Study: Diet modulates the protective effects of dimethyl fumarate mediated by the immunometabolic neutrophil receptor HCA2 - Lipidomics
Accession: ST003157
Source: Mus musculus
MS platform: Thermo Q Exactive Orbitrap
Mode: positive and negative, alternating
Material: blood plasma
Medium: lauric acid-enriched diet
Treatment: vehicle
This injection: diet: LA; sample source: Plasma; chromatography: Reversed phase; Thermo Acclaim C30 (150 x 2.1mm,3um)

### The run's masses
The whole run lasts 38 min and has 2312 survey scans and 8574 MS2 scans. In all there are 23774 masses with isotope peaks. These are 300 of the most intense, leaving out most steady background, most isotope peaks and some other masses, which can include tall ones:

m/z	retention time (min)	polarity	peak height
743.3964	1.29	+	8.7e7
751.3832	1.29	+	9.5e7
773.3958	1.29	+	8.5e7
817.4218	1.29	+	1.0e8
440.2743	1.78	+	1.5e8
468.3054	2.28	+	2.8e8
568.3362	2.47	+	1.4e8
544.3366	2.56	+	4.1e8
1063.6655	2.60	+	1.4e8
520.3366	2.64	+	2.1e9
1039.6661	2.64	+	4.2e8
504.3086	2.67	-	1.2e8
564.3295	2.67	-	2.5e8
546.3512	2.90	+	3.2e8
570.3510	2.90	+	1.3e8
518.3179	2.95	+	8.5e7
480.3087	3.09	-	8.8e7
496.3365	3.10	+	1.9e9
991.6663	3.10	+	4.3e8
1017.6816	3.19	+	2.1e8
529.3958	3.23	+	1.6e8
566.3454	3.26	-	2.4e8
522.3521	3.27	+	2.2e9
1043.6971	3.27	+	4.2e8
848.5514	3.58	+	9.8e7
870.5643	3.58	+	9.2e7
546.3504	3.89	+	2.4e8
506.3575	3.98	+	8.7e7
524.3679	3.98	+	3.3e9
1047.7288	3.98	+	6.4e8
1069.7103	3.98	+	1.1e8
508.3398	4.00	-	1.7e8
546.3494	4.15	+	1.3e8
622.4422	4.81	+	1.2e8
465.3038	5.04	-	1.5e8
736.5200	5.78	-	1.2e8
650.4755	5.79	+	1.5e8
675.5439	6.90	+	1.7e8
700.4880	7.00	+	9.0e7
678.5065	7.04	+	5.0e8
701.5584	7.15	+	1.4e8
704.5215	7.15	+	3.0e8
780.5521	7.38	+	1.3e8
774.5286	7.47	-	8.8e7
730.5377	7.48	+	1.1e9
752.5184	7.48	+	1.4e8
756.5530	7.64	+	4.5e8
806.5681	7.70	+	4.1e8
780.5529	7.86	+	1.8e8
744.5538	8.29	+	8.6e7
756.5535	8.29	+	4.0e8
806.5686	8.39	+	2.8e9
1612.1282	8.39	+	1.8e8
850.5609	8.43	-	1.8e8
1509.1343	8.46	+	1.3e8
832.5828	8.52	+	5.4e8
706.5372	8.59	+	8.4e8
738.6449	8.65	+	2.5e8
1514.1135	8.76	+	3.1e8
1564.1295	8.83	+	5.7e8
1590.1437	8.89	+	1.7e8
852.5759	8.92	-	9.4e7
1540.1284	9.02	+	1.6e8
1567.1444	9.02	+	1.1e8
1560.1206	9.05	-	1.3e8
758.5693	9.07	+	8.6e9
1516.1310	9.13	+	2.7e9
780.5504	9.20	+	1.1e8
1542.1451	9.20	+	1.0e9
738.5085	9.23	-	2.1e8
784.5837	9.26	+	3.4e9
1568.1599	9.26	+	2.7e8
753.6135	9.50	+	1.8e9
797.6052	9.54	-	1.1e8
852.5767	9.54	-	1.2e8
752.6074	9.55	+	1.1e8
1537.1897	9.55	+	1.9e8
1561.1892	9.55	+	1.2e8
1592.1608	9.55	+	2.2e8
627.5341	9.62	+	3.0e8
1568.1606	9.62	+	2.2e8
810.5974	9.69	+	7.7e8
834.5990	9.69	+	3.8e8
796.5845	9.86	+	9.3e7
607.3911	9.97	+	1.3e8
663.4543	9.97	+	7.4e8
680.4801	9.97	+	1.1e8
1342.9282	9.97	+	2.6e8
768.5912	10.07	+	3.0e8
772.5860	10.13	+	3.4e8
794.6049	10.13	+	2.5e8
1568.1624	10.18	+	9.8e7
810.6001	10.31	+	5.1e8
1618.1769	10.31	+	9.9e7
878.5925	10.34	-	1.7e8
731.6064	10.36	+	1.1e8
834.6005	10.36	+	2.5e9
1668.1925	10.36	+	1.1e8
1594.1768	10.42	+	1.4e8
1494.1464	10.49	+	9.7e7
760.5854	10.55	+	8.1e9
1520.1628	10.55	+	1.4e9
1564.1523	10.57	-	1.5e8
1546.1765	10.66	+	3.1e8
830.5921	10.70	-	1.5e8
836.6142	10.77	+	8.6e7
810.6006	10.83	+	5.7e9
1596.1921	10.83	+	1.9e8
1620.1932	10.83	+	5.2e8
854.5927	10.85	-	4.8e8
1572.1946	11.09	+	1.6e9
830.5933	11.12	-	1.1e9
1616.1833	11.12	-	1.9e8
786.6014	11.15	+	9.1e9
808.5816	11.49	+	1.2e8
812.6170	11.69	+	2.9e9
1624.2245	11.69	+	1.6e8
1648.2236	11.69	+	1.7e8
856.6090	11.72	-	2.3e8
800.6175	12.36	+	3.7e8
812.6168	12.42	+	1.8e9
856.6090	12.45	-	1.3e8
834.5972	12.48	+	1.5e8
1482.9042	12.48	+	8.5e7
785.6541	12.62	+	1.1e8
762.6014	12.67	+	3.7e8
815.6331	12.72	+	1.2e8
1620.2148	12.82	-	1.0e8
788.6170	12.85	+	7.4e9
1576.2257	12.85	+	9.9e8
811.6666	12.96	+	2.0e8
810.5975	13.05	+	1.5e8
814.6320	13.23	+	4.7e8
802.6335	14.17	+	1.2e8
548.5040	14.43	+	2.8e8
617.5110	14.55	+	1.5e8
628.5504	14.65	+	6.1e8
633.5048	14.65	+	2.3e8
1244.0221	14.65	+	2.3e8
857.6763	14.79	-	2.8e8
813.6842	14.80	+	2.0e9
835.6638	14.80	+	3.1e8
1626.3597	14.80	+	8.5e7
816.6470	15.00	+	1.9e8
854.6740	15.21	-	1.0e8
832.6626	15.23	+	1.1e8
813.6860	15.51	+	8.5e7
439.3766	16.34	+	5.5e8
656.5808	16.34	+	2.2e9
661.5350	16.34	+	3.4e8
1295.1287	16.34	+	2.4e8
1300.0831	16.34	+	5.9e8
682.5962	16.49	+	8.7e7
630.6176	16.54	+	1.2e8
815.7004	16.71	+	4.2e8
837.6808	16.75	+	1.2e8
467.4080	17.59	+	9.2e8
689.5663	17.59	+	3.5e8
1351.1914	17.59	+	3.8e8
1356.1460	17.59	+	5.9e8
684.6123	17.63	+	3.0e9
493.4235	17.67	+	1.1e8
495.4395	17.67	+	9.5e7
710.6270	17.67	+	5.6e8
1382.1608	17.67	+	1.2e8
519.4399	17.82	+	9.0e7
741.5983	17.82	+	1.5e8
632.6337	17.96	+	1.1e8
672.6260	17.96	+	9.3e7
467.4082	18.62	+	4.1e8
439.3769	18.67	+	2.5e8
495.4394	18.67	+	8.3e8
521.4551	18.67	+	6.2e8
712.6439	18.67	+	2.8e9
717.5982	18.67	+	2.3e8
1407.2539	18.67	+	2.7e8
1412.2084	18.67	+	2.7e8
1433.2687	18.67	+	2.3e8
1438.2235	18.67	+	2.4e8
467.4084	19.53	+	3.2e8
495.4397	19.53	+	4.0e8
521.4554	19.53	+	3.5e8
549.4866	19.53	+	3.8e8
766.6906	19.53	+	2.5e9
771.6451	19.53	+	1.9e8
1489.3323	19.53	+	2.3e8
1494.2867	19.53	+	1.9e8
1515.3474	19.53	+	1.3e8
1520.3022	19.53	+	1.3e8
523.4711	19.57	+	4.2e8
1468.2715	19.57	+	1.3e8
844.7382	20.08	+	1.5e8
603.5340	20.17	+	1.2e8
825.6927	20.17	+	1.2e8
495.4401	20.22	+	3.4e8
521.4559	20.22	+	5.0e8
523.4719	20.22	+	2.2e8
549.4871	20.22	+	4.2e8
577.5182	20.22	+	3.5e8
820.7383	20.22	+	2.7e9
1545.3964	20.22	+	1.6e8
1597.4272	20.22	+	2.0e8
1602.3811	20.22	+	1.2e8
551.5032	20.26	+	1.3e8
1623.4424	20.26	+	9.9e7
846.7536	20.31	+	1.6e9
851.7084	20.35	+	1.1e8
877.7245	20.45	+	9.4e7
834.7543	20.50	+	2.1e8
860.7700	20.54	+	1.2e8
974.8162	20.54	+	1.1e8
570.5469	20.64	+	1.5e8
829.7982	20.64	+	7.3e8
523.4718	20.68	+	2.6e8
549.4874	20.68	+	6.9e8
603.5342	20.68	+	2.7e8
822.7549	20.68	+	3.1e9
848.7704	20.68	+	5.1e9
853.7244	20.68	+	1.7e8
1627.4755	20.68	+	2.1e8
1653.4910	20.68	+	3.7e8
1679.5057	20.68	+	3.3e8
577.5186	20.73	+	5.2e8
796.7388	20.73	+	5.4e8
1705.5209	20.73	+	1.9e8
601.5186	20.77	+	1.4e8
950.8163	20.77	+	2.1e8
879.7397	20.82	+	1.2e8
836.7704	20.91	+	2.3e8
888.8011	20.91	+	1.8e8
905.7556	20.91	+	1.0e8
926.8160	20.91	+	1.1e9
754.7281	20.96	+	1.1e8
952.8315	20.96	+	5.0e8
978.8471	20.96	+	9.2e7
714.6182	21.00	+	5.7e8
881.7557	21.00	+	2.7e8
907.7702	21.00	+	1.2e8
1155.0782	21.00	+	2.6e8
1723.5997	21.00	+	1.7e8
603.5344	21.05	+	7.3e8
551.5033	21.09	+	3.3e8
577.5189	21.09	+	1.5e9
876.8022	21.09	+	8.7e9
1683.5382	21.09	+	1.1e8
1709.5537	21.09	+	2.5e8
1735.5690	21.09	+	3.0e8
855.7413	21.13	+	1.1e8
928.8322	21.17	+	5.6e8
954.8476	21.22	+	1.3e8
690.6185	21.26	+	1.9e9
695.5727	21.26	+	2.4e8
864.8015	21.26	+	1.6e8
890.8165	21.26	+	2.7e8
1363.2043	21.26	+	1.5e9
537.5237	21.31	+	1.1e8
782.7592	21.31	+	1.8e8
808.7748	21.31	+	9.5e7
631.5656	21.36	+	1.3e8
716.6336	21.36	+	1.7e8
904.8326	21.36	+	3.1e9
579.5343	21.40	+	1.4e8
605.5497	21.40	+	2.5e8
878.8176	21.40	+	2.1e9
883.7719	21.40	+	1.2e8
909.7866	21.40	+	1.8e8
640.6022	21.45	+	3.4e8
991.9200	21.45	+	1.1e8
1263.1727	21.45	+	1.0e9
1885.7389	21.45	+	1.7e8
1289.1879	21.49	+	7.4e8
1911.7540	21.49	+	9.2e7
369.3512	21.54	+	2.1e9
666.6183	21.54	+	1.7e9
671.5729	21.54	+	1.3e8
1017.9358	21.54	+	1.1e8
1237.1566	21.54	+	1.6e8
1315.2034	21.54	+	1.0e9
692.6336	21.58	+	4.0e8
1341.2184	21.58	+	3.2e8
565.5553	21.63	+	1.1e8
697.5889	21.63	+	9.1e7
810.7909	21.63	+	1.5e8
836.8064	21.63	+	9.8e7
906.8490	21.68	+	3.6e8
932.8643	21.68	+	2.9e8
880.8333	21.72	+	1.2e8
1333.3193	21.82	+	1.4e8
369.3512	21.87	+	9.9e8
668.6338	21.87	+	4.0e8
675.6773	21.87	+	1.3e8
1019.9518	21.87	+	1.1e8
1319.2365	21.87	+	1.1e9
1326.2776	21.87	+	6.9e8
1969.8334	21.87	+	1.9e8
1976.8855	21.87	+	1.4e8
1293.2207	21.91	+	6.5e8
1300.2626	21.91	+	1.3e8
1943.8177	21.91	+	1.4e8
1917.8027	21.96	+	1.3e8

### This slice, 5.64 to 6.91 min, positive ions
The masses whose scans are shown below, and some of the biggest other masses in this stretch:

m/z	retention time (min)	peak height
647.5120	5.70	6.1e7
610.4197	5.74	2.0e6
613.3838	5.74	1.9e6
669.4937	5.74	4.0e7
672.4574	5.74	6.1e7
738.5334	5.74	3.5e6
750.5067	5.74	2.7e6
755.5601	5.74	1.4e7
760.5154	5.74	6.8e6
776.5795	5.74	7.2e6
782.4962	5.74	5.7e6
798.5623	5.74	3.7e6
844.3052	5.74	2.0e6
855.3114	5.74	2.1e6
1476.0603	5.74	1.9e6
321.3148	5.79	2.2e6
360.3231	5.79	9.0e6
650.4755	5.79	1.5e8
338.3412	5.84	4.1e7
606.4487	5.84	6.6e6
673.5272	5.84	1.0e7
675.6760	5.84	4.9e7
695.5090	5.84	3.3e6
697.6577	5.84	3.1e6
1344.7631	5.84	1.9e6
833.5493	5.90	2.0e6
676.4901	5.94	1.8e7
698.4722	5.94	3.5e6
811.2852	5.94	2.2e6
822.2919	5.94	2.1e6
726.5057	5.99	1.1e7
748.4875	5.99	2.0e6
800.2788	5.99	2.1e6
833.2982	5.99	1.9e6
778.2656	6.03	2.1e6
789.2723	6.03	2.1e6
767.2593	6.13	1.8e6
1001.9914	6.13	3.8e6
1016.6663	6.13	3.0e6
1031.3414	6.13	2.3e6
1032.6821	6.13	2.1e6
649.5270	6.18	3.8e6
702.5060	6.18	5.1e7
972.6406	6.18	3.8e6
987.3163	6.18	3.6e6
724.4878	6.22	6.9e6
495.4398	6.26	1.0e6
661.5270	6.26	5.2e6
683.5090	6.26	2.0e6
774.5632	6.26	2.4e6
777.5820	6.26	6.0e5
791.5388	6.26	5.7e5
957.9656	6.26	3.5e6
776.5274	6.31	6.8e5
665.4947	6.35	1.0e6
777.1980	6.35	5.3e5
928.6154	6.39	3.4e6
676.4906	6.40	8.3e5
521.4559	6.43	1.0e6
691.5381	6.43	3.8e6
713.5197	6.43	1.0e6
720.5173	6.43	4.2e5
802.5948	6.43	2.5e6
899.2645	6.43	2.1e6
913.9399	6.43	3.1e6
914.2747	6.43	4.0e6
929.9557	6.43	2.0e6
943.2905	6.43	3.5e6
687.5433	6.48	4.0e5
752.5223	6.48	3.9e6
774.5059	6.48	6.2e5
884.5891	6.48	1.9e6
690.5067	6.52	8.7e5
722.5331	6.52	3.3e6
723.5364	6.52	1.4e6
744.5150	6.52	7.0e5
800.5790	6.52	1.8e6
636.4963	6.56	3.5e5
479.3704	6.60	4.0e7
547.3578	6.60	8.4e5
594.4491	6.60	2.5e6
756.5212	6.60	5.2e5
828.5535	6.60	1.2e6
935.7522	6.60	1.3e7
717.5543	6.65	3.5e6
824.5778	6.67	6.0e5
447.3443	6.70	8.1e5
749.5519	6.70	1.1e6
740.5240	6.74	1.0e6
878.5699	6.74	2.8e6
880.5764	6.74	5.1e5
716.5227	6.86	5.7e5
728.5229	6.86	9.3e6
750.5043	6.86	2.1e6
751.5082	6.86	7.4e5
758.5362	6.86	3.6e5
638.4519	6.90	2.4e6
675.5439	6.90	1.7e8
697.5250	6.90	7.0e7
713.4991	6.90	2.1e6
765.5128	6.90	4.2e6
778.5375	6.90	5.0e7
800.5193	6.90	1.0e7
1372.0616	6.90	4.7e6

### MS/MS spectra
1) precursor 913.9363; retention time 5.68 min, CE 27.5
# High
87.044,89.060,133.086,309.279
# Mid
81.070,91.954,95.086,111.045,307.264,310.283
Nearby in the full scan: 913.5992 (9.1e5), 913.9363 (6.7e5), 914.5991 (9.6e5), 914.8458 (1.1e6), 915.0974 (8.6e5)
Fragments with one fitting formula: 95.086 C7H11+, 89.060 C4H9O2+, 87.044 C4H7O2+, 81.070 C6H9+. Possible markers: 89.060 (polyethylene glycol unit). The spectrum may be mixed.

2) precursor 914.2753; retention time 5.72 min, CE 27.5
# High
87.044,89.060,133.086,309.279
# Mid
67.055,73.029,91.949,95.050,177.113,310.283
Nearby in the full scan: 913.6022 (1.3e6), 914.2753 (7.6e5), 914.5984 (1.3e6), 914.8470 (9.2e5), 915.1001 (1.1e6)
Fragments with one fitting formula: 89.060 C4H9O2+, 87.044 C4H7O2+, 73.029 C3H5O2+, 67.055 C5H7+. Possible markers: 89.060 (polyethylene glycol unit). The spectrum may be mixed.

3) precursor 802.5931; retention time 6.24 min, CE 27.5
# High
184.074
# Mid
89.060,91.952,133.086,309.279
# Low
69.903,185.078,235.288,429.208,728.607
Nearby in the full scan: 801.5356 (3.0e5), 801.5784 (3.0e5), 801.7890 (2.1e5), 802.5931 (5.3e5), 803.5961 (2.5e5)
Likely the lipid PC 36:2;O (C44H84NO9P, [M+H]+).
Peaks: 309.279: C20H37O2+; 184.074: C5H15NO4P+

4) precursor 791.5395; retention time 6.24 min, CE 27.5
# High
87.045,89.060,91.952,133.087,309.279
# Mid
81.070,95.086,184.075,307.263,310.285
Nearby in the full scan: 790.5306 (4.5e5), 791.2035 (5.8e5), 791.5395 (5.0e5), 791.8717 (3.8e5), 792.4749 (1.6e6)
Fragments with one fitting formula: 95.086 C7H11+, 89.060 C4H9O2+, 87.045 C4H7O2+, 81.070 C6H9+. Possible markers: 89.060 (polyethylene glycol unit). The spectrum may be mixed.

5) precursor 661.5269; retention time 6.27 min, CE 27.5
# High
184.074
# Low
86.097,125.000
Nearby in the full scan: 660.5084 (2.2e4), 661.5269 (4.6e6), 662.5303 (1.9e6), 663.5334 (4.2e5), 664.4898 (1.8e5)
Ion C36H74N2O6P+, likely [M+H]+ of C36H73N2O6P; structure open.
Peaks: 184.074: C5H15NO4P+

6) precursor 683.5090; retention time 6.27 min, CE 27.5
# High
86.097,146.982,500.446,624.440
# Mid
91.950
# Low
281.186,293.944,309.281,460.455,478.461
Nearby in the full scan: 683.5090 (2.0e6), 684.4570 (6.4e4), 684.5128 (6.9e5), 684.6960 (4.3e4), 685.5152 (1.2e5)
Appears at about the same time as scan 5, and together they fit one molecule, C36H73N2O6P, as [M+H]+ there and [M+Na]+ here. So this ion is probably C36H73N2NaO6P+.
Peaks: 624.440: C33H64NNaO6P+; 146.982: C2H5NaO4P+; 86.097: C5H12N+

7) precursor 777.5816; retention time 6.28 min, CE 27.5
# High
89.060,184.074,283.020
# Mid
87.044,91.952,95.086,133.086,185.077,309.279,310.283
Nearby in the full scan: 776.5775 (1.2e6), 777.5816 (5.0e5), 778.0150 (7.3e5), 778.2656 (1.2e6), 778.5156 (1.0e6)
Tentatively the lipid PC 34:1;O (C42H82NO9P, [M+H]+). What was isolated is the M+1 isotope of that ion. The spectrum may be mixed.

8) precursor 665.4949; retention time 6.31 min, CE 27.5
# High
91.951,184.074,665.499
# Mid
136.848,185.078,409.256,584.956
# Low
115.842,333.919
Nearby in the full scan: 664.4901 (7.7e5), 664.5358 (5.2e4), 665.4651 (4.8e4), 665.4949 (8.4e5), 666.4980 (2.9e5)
Likely the lipid PC 27:0 (C35H70NO8P, [M+H]+). What was isolated is the M+1 isotope of that ion.

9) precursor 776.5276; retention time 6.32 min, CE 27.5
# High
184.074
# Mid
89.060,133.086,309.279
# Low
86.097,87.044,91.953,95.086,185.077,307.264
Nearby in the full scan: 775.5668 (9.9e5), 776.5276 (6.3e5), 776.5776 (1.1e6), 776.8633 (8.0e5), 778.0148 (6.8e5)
Ion C44H75NO8P+, likely [M+H]+ of C44H74NO8P; structure open. A better scan would help confirm this. The spectrum may be mixed.
Peaks: 309.279: C20H37O2+; 184.074: C5H15NO4P+; 87.044: C4H7O2+; 86.097: C5H12N+

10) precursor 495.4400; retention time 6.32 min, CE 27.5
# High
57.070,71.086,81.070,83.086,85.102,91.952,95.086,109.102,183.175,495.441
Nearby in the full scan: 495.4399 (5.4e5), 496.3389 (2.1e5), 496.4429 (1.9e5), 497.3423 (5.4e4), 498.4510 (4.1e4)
The ion is C31H59O4+.
Peaks: 495.441: precursor; 183.175: C12H23O+; 109.102: C8H13+; 95.086: C7H11+; 85.102: C6H13+; 83.086: C6H11+; 81.070: C6H9+; 71.086: C5H11+; 57.070: C4H9+

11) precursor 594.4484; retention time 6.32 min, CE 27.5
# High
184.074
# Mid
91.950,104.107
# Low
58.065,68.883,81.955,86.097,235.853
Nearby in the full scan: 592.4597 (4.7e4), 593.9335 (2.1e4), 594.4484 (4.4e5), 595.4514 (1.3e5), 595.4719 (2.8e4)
[M+H]+ of LPC 23:0, C31H64NO7P (rule-based lipid annotation). The spectrum gives chain length, not branching or attachment site.
Peaks: 184.074: C5H15NO4P+; 104.107: C5H14NO+

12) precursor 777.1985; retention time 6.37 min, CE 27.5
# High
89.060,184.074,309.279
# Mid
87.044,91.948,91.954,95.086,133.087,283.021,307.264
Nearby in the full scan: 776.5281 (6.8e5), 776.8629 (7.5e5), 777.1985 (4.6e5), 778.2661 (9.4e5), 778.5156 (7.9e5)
Fragments with one fitting formula: 95.086 C7H11+, 89.060 C4H9O2+, 87.044 C4H7O2+. Possible markers: 89.060 (polyethylene glycol unit). The spectrum may be mixed.

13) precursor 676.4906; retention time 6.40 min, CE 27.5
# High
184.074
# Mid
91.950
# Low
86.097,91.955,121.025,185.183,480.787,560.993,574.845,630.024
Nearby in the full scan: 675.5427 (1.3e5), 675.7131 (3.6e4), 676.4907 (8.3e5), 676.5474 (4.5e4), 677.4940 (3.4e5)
phosphatidylcholine; PC 28:1; C36H70NO8P; [M+H]+. Only the total of carbons and double bonds is known.
Peaks: 184.074: C5H15NO4P+

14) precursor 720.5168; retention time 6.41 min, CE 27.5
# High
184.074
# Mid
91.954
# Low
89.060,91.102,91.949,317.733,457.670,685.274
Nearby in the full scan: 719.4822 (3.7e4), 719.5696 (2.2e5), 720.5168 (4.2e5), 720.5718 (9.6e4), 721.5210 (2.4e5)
Tentative formulas, best first: C38H75NO9P+ 0.22.

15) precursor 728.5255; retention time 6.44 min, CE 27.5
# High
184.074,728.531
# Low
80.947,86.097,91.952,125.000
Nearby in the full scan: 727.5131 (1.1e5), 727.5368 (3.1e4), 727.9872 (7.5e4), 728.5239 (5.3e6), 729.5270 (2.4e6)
[M+H]+ of PC 32:3, C40H74NO8P (rule-based lipid annotation).
Peaks: 728.531: precursor; 184.074: C5H15NO4P+; 86.097: C5H12N+

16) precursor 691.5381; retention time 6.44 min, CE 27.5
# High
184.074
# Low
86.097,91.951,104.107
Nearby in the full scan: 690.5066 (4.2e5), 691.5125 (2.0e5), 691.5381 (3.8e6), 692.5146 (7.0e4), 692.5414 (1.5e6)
Likely the lipid SM 32:1;O3 (C37H75N2O7P, [M+H]+). A better scan would help confirm this.
Peaks: 184.074: C5H15NO4P+

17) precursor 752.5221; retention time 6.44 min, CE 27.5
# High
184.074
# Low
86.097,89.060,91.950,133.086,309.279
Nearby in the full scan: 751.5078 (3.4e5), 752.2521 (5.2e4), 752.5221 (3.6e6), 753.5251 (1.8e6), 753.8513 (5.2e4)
Lipid: PC 34:5 (C42H74NO8P, [M+H]+).
Peaks: 184.074: C5H15NO4P+; 86.097: C5H12N+

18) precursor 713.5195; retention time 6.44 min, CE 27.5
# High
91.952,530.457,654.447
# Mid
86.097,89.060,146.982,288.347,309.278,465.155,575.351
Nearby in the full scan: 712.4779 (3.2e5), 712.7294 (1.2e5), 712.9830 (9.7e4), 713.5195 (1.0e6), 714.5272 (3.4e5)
Comes out with scan 16, and the two masses fit one molecule, C37H75N2O7P, as [M+H]+ there and [M+Na]+ here. Likely the lipid SM 32:1;O3 (C37H75N2O7P, [M+Na]+).
Peaks: 654.447: C34H66NNaO7P+; 146.982: C2H5NaO4P+; 86.097: C5H12N+

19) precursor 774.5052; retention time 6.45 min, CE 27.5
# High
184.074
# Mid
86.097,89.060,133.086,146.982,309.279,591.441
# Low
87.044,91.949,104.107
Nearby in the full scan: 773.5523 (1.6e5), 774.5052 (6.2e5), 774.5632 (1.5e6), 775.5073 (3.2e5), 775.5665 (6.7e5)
Appears at about the same time as scan 17, and the two masses fit one molecule, C42H74NO8P, as [M+H]+ there and [M+Na]+ here. Going by this scan only: Ion C44H73NO8P+, likely [M+H]+ of C44H72NO8P; structure open. Likely class: Glycerophospholipids.
Peaks: 309.279: C20H37O2+; 184.074: C5H15NO4P+; 86.097: C5H12N+

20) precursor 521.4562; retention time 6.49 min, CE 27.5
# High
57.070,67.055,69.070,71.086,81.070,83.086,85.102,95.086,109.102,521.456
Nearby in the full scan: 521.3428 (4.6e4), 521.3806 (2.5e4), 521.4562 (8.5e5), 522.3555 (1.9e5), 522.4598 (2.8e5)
Ion C33H61O4+, likely [M+H-H2O]+ of C33H62O5; structure open.
Peaks: 521.456: precursor; 109.102: C8H13+; 95.086: C7H11+; 85.102: C6H13+; 83.086: C6H11+; 81.070: C6H9+; 71.086: C5H11+; 69.070: C5H9+; 67.055: C5H7+; 57.070: C4H9+

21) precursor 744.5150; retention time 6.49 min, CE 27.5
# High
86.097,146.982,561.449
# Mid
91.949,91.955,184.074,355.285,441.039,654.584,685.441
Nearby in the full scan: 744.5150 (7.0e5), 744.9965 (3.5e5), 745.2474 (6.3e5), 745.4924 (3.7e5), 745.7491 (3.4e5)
Tentatively the lipid PC 30:0;O (C38H76NO9P, [M+Na]+). This ion alone may not settle the call.
Peaks: 685.441: C35H67NaO9P+; 146.982: C2H5NaO4P+; 86.097: C5H12N+

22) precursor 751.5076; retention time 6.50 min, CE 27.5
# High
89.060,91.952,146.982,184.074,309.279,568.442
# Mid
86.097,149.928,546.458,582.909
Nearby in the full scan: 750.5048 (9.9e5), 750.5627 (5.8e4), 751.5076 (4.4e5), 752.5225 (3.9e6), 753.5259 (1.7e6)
Likely the lipid PC 32:3 (C40H74NO8P, [M+Na]+). What was isolated is the M+1 isotope of that ion.

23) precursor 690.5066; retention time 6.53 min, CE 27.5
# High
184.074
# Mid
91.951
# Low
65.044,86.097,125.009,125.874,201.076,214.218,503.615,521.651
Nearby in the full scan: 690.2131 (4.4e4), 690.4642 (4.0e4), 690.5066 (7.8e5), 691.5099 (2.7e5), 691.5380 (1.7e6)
Fragments are those of a phosphatidylcholine. Mass fits PC 29:1, C37H72NO8P, as [M+H]+. Only the total of carbons and double bonds is known.
Peaks: 184.074: C5H15NO4P+

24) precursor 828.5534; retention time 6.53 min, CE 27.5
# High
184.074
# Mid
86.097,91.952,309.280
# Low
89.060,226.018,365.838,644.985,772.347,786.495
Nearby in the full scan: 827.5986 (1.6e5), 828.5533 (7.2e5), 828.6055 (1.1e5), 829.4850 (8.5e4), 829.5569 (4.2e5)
Fragments are those of a phosphatidylcholine. Mass fits PC 40:9, C48H78NO8P, as [M+H]+. Only the total of carbons and double bonds is known.
Peaks: 309.280: C20H37O2+; 184.074: C5H15NO4P+; 86.097: C5H12N+

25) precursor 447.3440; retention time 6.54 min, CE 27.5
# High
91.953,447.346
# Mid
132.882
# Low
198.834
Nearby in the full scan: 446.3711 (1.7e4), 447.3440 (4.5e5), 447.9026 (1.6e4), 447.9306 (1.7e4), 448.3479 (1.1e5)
Best ion formula, uncertain: C26H48NaO4+.

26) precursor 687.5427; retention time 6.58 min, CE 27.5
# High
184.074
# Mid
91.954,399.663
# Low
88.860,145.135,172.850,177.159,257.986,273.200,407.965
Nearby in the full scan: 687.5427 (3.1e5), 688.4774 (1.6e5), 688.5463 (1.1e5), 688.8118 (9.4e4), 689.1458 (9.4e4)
Level 3: SM 33:2;O2 | C38H75N2O6P | [M+H]+.
Peaks: 184.074: C5H15NO4P+; 177.159: C8H21N2O2+; 145.135: C7H17N2O+

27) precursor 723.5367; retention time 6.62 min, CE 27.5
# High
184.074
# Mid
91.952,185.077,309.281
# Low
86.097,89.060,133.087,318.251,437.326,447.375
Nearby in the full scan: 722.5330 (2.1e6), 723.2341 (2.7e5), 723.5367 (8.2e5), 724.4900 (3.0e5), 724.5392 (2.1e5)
Tentatively the lipid PC 30:0;O (C38H76NO9P, [M+H]+). What was isolated is the M+1 isotope of that ion.

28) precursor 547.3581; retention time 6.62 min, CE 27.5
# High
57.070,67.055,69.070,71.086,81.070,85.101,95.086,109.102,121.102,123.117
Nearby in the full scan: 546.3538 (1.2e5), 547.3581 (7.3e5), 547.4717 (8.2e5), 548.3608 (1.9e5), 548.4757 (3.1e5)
Fragments with one fitting formula: 123.117 C9H15+, 121.102 C9H13+, 109.102 C8H13+, 95.086 C7H11+, 85.101 C6H13+, 81.070 C6H9+, 71.086 C5H11+, 69.070 C5H9+, 67.055 C5H7+, 57.070 C4H9+. Tentative formulas, best first: C27H51N2O9+ 0.24. The spectrum may be mixed.

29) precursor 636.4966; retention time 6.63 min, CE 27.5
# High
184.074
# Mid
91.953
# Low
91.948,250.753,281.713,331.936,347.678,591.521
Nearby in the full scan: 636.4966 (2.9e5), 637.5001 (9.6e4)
Ion C34H71NO7P+, likely [M+H]+ of C34H70NO7P; structure open.
Peaks: 184.074: C5H15NO4P+

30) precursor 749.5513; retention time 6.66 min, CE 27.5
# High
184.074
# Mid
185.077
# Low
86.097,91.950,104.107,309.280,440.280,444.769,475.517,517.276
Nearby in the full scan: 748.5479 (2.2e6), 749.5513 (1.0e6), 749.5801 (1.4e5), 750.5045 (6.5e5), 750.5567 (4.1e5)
Likely the lipid PC 32:1;O (C40H78NO9P, [M+H]+). What was isolated is the M+1 isotope of that ion.

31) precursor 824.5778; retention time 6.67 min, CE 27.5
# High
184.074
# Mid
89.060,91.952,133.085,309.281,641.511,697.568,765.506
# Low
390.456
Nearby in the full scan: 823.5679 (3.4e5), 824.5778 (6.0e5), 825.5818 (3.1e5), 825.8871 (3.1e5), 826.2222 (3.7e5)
The ion is C44H84NNaO9P+. This ion alone may not settle the call.
Peaks: 765.506: C41H75NaO9P+; 309.281: C20H37O2+

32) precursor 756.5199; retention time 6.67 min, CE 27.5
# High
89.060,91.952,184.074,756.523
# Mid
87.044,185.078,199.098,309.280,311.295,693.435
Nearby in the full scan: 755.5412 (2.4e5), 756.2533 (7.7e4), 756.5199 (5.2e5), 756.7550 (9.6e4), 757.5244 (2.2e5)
Fragments with one fitting formula: 89.060 C4H9O2+, 87.044 C4H7O2+. Possible markers: 89.060 (polyethylene glycol unit).

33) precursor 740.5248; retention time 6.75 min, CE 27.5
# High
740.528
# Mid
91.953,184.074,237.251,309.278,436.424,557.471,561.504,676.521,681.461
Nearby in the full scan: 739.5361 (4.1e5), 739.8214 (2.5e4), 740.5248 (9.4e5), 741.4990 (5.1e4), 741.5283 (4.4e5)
Best ion formula, uncertain: C41H75NO8P+. A better scan would help confirm this.
Peaks: 740.528: precursor; 309.278: C20H37O2+; 184.074: C5H15NO4P+

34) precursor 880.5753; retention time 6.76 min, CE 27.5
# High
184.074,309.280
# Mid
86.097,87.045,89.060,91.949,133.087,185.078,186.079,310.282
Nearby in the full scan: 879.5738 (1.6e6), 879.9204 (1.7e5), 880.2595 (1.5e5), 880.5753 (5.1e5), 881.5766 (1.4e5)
Tentatively the lipid PC 44:12 (C52H80NO8P, [M+H]+). What was isolated is the M+2 isotope of that ion.

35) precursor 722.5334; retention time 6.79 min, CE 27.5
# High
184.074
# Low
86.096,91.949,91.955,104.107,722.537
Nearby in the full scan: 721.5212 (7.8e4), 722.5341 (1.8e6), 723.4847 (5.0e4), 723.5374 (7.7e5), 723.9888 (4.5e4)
This mass peaks at the same time as that of scan 21, and the two masses fit one molecule, C38H76NO9P, as [M+Na]+ there and [M+H]+ here. Tentatively the lipid PC 30:0;O (C38H76NO9P, [M+H]+).
Peaks: 722.537: precursor; 184.074: C5H15NO4P+

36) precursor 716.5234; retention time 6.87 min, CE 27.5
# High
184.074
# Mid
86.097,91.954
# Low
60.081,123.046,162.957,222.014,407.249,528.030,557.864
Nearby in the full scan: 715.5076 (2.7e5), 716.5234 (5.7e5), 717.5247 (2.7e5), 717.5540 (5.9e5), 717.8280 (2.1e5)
Best ion formula, uncertain: C39H75NO8P+.
Peaks: 184.074: C5H15NO4P+; 86.097: C5H12N+

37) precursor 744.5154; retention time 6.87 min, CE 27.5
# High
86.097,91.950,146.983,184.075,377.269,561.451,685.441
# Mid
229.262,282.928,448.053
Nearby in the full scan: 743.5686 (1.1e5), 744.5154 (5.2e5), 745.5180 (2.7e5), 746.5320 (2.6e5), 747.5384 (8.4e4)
The ion is C38H76NNaO9P+. Likely class: Glycerophospholipids. This ion alone may not settle the call.
Peaks: 685.441: C35H67NaO9P+; 146.983: C2H5NaO4P+; 86.097: C5H12N+

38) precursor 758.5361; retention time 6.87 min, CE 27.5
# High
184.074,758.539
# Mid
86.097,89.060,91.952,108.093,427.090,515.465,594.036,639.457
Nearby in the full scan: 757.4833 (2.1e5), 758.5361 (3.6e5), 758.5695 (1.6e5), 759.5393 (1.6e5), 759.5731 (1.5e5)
Fragments with one fitting formula: 89.060 C4H9O2+, 86.097 C5H12N+.

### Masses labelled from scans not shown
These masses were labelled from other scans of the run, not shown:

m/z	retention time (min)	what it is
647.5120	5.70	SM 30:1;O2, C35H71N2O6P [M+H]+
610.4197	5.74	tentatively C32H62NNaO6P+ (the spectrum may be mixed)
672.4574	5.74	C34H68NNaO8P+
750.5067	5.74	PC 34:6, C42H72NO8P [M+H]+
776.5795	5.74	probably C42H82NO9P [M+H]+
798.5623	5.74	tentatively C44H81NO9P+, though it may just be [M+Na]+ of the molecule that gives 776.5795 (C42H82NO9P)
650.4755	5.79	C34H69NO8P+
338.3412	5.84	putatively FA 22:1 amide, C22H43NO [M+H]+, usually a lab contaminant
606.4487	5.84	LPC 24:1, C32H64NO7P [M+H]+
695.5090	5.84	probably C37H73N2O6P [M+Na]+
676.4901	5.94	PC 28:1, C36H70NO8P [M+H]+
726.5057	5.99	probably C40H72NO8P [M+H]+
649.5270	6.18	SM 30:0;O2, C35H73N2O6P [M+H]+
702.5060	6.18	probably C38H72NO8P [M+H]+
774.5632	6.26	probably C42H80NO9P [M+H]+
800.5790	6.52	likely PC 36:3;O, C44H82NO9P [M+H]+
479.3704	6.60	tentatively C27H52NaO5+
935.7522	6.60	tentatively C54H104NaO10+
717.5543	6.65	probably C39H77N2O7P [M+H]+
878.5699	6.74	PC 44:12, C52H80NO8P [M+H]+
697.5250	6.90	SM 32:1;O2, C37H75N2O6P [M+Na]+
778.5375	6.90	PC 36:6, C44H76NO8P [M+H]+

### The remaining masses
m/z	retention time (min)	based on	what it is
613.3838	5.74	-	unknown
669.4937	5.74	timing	probably [M+Na]+ of the molecule that gives 647.5120 (SM 30:1;O2)
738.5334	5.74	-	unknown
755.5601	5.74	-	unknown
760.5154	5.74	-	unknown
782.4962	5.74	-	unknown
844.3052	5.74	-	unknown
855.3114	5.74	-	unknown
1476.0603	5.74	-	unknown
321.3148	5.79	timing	probably [M+H-NH3]+ of the molecule that gives 338.3412 (putatively FA 22:1 amide), usually a lab contaminant
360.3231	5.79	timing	probably [M+Na]+ of the molecule that gives 338.3412 (putatively FA 22:1 amide), usually a lab contaminant
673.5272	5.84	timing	probably [M+H]+ of the molecule that gives 695.5090 (C37H73N2O6P)
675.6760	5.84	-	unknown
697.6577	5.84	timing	probably [2M+Na]+ of the molecule that gives 338.3412 (putatively FA 22:1 amide), usually a lab contaminant
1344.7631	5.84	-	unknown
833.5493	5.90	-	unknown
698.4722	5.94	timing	probably [M+Na]+ of the molecule that gives 676.4901 (PC 28:1)
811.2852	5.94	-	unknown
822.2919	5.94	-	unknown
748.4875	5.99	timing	probably [M+Na]+ of the molecule that gives 726.5057 (C40H72NO8P)
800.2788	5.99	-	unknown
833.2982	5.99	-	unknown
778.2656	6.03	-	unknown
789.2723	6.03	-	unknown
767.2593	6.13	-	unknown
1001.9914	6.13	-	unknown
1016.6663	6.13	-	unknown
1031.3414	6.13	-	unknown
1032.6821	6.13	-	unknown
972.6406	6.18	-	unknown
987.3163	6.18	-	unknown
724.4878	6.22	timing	probably [M+Na]+ of the molecule that gives 702.5060 (C38H72NO8P)
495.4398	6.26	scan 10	C31H59O4+
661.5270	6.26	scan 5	probably C36H73N2O6P [M+H]+
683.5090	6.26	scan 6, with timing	probably [M+Na]+ of the molecule that gives 661.5270 (C36H73N2O6P)
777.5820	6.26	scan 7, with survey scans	probably an isotope peak of 776.5778
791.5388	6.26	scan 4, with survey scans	probably an isotope peak of 790.5309
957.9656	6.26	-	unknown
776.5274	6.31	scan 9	probably C44H74NO8P [M+H]+ (the spectrum may be mixed)
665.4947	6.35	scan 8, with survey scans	probably an isotope peak of 664.4905
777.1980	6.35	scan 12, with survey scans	probably an isotope peak of 776.5274
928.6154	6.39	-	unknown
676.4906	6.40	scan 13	PC 28:1, C36H70NO8P [M+H]+
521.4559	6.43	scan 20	probably C33H62O5 [M+H-H2O]+
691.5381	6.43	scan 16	likely SM 32:1;O3, C37H75N2O7P [M+H]+
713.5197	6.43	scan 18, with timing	probably [M+Na]+ of the molecule that gives 691.5381 (likely SM 32:1;O3)
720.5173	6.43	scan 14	unknown
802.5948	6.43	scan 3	likely PC 36:2;O, C44H84NO9P [M+H]+
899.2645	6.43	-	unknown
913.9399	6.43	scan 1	unknown
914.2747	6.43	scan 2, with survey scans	probably an isotope peak of 913.9399
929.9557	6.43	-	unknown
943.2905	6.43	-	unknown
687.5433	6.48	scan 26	SM 33:2;O2, C38H75N2O6P [M+H]+
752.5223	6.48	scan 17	PC 34:5, C42H74NO8P [M+H]+
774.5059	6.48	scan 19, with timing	probably C44H72NO8P [M+H]+, though it may just be [M+Na]+ of the molecule that gives 752.5223 (PC 34:5)
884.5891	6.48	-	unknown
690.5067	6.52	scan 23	PC 29:1, C37H72NO8P [M+H]+
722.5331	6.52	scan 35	tentatively PC 30:0;O, C38H76NO9P [M+H]+
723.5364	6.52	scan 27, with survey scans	probably an isotope peak of 722.5331
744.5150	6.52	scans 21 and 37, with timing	probably [M+Na]+ of the molecule that gives 722.5331 (tentatively PC 30:0;O)
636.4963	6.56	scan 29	probably C34H70NO7P [M+H]+
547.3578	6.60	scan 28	unknown
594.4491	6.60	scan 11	LPC 23:0, C31H64NO7P [M+H]+
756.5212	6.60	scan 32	unknown
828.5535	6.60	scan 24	PC 40:9, C48H78NO8P [M+H]+
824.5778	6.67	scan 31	probably C44H84NNaO9P+
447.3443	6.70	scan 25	tentatively C26H48NaO4+
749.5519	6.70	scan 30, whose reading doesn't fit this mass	unknown
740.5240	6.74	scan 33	tentatively C41H75NO8P+
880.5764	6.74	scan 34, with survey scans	probably an isotope peak of 878.5699
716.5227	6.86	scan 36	tentatively C39H75NO8P+
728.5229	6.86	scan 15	PC 32:3, C40H74NO8P [M+H]+
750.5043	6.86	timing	probably [M+Na]+ of the molecule that gives 728.5229 (PC 32:3)
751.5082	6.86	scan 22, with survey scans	probably an isotope peak of 750.5043
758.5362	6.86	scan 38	unknown
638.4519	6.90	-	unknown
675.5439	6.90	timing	probably [M+H]+ of the molecule that gives 697.5250 (SM 32:1;O2)
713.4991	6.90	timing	probably [M+K]+ of the molecule that gives 697.5250 (SM 32:1;O2)
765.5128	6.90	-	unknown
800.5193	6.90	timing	probably [M+Na]+ of the molecule that gives 778.5375 (PC 36:6)
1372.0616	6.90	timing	probably [2M+Na]+ of the molecule that gives 697.5250 (SM 32:1;O2)

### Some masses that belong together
- At 5.70 min, 2 masses probably come from one molecule, SM 30:1;O2 (C35H71N2O6P): 647.5120 [M+H]+ and 669.4937 [M+Na]+.
- At 5.84 min, 4 masses probably come from one molecule, putatively FA 22:1 amide (C22H43NO), usually a lab contaminant: 338.3412 [M+H]+, 360.3231 [M+Na]+, 697.6577 [2M+Na]+ and 321.3148 [M+H-NH3]+.
- At 5.84 min, 2 masses probably come from one molecule, C37H73N2O6P: 695.5090 [M+Na]+ and 673.5272 [M+H]+.
- At 5.94 min, 2 masses probably come from one molecule, PC 28:1 (C36H70NO8P): 676.4901 [M+H]+ and 698.4722 [M+Na]+.
- At 5.99 min, 2 masses probably come from one molecule, C40H72NO8P: 726.5057 [M+H]+ and 748.4875 [M+Na]+.
- At 6.18 min, 2 masses probably come from one molecule, C38H72NO8P: 702.5060 [M+H]+ and 724.4878 [M+Na]+.
- At 6.26 min, 2 masses probably come from one molecule, C36H73N2O6P: 661.5270 [M+H]+ and 683.5090 [M+Na]+.
- At 6.43 min, 2 masses probably come from one molecule, likely SM 32:1;O3 (C37H75N2O7P): 691.5381 [M+H]+ and 713.5197 [M+Na]+.
- At 6.52 min, 2 masses probably come from one molecule, tentatively PC 30:0;O (C38H76NO9P): 722.5331 [M+H]+ and 744.5150 [M+Na]+.
- At 6.86 min, 2 masses probably come from one molecule, PC 32:3 (C40H74NO8P): 728.5229 [M+H]+ and 750.5043 [M+Na]+.
- At 6.90 min, 4 masses probably come from one molecule, SM 32:1;O2 (C37H75N2O6P): 697.5250 [M+Na]+, 675.5439 [M+H]+, 713.4991 [M+K]+ and 1372.0616 [2M+Na]+.
- At 6.90 min, 2 masses probably come from one molecule, PC 36:6 (C44H76NO8P): 778.5375 [M+H]+ and 800.5193 [M+Na]+.